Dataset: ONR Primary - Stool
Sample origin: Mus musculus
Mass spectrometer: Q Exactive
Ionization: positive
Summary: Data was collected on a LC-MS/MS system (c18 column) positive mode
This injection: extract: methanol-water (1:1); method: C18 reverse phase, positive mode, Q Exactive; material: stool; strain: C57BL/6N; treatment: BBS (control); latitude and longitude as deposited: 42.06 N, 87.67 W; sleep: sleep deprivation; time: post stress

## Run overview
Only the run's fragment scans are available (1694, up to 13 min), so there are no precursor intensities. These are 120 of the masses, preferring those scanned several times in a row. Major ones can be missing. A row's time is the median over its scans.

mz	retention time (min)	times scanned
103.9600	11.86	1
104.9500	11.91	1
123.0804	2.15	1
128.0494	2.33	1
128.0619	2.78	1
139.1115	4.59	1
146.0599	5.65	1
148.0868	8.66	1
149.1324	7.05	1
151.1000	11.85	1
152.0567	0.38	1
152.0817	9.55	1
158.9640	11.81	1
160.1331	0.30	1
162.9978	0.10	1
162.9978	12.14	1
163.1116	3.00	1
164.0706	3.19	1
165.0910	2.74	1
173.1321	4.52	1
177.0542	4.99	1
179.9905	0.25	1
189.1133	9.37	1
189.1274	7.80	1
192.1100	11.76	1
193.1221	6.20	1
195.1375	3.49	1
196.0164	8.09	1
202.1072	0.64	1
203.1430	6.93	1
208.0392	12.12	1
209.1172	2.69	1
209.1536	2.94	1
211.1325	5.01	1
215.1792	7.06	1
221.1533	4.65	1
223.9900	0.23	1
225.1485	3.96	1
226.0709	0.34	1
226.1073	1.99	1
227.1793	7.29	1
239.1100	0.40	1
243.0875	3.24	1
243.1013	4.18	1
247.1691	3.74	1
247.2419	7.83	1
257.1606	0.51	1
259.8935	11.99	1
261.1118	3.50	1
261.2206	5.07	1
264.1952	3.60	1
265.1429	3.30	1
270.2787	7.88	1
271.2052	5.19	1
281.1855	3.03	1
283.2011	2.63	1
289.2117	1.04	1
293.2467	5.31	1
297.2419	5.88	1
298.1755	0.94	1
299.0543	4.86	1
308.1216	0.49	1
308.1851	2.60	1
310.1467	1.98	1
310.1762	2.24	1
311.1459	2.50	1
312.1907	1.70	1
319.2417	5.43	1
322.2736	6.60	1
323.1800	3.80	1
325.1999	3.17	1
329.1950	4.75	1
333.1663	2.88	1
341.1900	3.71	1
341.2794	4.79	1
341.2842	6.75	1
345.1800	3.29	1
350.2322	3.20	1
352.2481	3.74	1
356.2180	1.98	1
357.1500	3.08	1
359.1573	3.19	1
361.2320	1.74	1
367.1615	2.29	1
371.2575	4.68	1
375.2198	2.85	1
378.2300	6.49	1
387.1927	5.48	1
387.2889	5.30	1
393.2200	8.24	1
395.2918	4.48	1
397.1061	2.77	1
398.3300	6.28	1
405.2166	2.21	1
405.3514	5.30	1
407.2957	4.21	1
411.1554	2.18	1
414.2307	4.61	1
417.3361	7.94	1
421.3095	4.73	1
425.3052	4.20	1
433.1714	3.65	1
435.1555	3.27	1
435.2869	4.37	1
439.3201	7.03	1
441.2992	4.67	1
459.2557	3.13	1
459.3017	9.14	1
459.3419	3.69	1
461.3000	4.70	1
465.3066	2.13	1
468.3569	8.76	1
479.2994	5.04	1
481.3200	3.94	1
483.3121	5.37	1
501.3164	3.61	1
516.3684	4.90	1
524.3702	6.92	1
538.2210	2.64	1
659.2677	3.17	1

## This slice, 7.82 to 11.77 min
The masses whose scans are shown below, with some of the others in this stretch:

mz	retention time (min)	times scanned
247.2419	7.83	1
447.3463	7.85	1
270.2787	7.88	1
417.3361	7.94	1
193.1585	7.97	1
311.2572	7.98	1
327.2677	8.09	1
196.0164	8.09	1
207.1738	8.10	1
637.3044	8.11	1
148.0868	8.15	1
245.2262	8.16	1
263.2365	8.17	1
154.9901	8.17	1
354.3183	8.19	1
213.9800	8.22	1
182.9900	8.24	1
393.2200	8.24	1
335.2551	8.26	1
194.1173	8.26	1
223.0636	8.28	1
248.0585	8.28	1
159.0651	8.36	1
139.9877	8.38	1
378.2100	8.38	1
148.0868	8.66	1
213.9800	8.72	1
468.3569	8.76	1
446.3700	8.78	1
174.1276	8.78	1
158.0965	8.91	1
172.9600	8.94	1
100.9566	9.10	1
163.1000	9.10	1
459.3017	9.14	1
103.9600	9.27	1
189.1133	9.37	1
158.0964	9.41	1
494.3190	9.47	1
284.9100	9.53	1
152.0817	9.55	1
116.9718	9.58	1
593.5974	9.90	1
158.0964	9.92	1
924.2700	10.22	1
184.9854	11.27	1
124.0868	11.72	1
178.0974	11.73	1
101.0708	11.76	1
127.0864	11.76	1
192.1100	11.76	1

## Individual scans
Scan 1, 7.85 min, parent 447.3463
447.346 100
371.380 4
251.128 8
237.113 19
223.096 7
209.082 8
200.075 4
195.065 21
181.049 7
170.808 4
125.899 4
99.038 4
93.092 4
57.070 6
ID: Ion formula C28H47O4+; adduct and structure open.
Peak formulas, by exact mass:
447.346 C28H47O4+ precursor
251.128 C14H19O4+
237.113 C13H17O4+
223.096 C12H15O4+
209.082 C11H13O4+
195.065 C10H11O4+
181.049 C9H9O4+
57.070 C4H9+
Structure candidates for C28H46O4 [M+H]+, most likely first:
CCCCCCCCCCCCCCCCCC1CC(=O)c2c(O)c(C)c(O)c(C)c2O1, p=7%
CCCCC=CCCCCCCCCCCCCCCCC1=C(O)C(=O)C(C)=C(O)C1=O, p=3%
CCCCC=CCCCCCCCCCCCCCCCCC1=C(O)C(=O)C=C(O)C1=O (in silico), p=3%
not listed, p=87%

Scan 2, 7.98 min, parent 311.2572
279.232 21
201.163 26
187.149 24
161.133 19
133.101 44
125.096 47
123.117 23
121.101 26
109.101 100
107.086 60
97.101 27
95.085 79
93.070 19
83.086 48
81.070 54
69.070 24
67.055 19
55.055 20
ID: Level 3: related to FA 18:2;O, with +CH2 (+14.0157 Da). Ion C19H35O3+, neutral C19H34O3. The formula is firmer than the structure.
Peak formulas, by exact mass:
279.232 C18H31O2+
161.133 C12H17+
133.101 C10H13+
125.096 C8H13O+
123.117 C9H15+
121.101 C9H13+
109.101 C8H13+
107.086 C8H11+
97.101 C7H13+
95.085 C7H11+
93.070 C7H9+
83.086 C6H11+
81.070 C6H9+
69.070 C5H9+
67.055 C5H7+
55.055 C4H7+

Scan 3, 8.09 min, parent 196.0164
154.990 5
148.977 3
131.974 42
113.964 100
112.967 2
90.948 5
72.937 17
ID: Reads as inorganic or metal-containing ion.

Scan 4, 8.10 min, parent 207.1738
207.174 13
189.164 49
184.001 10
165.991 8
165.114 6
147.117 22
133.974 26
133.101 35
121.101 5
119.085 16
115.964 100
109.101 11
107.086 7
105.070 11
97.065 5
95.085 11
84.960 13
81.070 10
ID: Likely formula C14H22O ([M+H]+, ion C14H23O+).
Peak formulas, by exact mass:
207.174 C14H23O+ precursor
189.164 C14H21+
147.117 C11H15+
133.101 C10H13+
121.101 C9H13+
119.085 C9H11+
109.101 C8H13+
107.086 C8H11+
105.070 C8H9+
97.065 C6H9O+
95.085 C7H11+
81.070 C6H9+

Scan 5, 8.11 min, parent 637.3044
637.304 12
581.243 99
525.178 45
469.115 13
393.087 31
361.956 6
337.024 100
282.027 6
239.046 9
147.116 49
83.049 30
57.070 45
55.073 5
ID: Ion formula probably C33H51O8P2+.
Peak formulas, by exact mass:
637.304 C33H51O8P2+ precursor
581.243 C29H43O8P2+
525.178 C25H35O8P2+
393.087 C15H23O8P2+
337.024 C11H15O8P2+
239.046 C11H12O4P+
147.116 C11H15+
83.049 C5H7O+
57.070 C4H9+
Structure candidates for C33H50O8P2 [M+H]+, most likely first:
CC(C)(C)c1ccc(OP2(=O)OCC3(CO2)COP(=O)(Oc2ccc(C(C)(C)C)cc2C(C)(C)C)OC3)c(C(C)(C)C)c1, p=49%
not listed, p=51%

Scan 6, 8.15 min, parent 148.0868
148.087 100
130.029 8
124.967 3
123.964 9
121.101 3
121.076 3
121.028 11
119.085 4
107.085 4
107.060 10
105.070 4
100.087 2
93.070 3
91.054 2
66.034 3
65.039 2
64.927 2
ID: Ion formula probably C8H10N3+.

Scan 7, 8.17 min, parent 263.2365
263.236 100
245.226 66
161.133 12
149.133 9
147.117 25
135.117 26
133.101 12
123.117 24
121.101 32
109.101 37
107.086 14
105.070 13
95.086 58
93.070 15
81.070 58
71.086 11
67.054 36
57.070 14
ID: Ion formula C18H31O+; adduct and structure open.
Peak formulas, by exact mass:
263.236 C18H31O+ precursor
245.226 C18H29+
161.133 C12H17+
149.133 C11H17+
147.117 C11H15+
135.117 C10H15+
133.101 C10H13+
123.117 C9H15+
121.101 C9H13+
109.101 C8H13+
107.086 C8H11+
105.070 C8H9+
95.086 C7H11+
93.070 C7H9+
81.070 C6H9+
71.086 C5H11+
67.054 C5H7+
57.070 C4H9+

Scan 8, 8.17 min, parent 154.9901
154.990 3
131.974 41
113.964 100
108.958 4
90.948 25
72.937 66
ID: Reads as inorganic or metal-containing ion.

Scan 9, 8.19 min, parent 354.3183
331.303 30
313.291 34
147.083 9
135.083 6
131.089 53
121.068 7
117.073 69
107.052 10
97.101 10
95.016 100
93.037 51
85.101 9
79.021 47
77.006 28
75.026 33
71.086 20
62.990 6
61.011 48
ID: By mass alone: 97.101 C7H13+, 85.101 C6H13+, 71.086 C5H11+. No formula scored well. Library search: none.

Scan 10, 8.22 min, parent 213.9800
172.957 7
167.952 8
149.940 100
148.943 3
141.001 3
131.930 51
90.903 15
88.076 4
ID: Reads as inorganic or metal-containing ion.

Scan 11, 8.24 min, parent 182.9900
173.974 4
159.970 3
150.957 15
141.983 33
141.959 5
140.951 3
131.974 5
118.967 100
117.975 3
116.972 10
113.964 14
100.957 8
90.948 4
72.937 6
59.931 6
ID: Reads as inorganic or metal-containing ion.

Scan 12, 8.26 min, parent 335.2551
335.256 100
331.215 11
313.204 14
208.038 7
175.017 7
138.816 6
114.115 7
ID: Ion formula probably C17H31N6O+. A better scan would help confirm this.

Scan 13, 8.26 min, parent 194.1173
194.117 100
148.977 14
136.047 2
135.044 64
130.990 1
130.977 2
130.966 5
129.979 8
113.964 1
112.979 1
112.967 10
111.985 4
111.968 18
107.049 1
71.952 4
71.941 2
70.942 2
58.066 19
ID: Tentatively (4-carboxyphenyl)methyl-trimethylazanium, C[N+](C)(C)Cc1ccc(C(=O)O)cc1 (C11H16NO2, [M]+).
Peak formulas, by exact mass:
194.117 C11H16NO2+ precursor
135.044 C8H7O2+
58.066 C3H8N+
Structure candidates for C11H16NO2 [M]+, most likely first:
(4-carboxyphenyl)methyl-trimethylazanium, C[N+](C)(C)Cc1ccc(C(=O)O)cc1, p=53%
not listed, p=47%

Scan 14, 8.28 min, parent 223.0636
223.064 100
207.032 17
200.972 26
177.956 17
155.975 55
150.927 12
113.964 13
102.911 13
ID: Reads as metal adduct ion.

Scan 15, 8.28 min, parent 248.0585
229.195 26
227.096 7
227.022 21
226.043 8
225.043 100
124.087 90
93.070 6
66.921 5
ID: Reads as siloxane background ion.

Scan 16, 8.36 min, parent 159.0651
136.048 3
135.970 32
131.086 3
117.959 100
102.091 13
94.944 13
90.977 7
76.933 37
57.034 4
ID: Reads as inorganic or metal-containing ion.

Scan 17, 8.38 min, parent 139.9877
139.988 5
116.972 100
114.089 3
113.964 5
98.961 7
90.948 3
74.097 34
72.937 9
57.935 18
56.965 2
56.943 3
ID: Reads as inorganic or metal-containing ion. A better scan would help confirm this.

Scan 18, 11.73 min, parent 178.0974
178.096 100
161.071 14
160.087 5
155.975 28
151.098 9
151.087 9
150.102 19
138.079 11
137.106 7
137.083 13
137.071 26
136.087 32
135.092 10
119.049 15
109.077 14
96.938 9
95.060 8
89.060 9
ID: Ion formula C9H12N3O+; adduct and structure open.
Peak formulas, by exact mass:
178.096 C9H12N3O+ precursor
161.071 C9H9N2O+
160.087 C9H10N3+
151.087 C8H11N2O+
150.102 C8H12N3+
138.079 C7H10N2O+•
137.083 C8H11NO+•
137.071 C7H9N2O+
136.087 C7H10N3+
135.092 C8H11N2+
119.049 C8H7O+
109.077 C6H9N2+
95.060 C5H7N2+

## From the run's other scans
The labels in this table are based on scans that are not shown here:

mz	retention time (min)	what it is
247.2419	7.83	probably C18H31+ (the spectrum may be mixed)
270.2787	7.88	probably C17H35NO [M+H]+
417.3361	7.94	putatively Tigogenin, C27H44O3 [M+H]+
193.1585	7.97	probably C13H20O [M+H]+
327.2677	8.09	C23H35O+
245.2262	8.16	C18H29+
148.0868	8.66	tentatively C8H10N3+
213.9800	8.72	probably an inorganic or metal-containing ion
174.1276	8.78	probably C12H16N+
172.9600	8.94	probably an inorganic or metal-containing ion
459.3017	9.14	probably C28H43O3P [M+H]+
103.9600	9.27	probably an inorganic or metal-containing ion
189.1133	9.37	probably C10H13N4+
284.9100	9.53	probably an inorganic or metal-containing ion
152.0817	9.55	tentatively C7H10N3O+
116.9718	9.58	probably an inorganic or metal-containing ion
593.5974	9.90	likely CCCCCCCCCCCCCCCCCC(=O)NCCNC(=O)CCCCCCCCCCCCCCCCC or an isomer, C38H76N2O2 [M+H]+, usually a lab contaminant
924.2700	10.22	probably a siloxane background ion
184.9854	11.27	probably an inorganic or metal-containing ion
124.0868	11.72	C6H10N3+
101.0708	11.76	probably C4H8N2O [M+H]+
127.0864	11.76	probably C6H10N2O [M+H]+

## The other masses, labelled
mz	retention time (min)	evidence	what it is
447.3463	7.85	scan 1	C28H47O4+
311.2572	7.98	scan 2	C19H35O3+
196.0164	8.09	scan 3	probably an inorganic or metal-containing ion
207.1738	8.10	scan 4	probably C14H22O [M+H]+
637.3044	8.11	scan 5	tentatively C33H51O8P2+
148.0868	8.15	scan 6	tentatively C8H10N3+
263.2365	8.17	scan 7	C18H31O+
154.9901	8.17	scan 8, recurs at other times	probably an inorganic or metal-containing ion (perhaps background, or a peak's tail)
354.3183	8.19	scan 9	no label
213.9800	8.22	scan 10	probably an inorganic or metal-containing ion
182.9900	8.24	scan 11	probably an inorganic or metal-containing ion
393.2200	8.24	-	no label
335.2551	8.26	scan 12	tentatively C17H31N6O+
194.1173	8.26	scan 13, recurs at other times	tentatively (4-carboxyphenyl)methyl-trimethylazanium, C11H16NO2 [M]+, usually a lab contaminant (perhaps background, or a peak's tail)
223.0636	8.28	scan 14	probably a metal adduct ion
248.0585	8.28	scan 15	probably a siloxane background ion
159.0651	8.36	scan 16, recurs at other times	probably an inorganic or metal-containing ion (perhaps background, or a peak's tail)
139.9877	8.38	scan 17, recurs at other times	probably an inorganic or metal-containing ion (perhaps background, or a peak's tail)
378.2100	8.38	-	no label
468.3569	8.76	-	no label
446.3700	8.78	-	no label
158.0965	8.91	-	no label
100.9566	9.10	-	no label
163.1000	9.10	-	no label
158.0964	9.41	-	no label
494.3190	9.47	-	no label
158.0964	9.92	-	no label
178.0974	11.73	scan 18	C9H12N3O+
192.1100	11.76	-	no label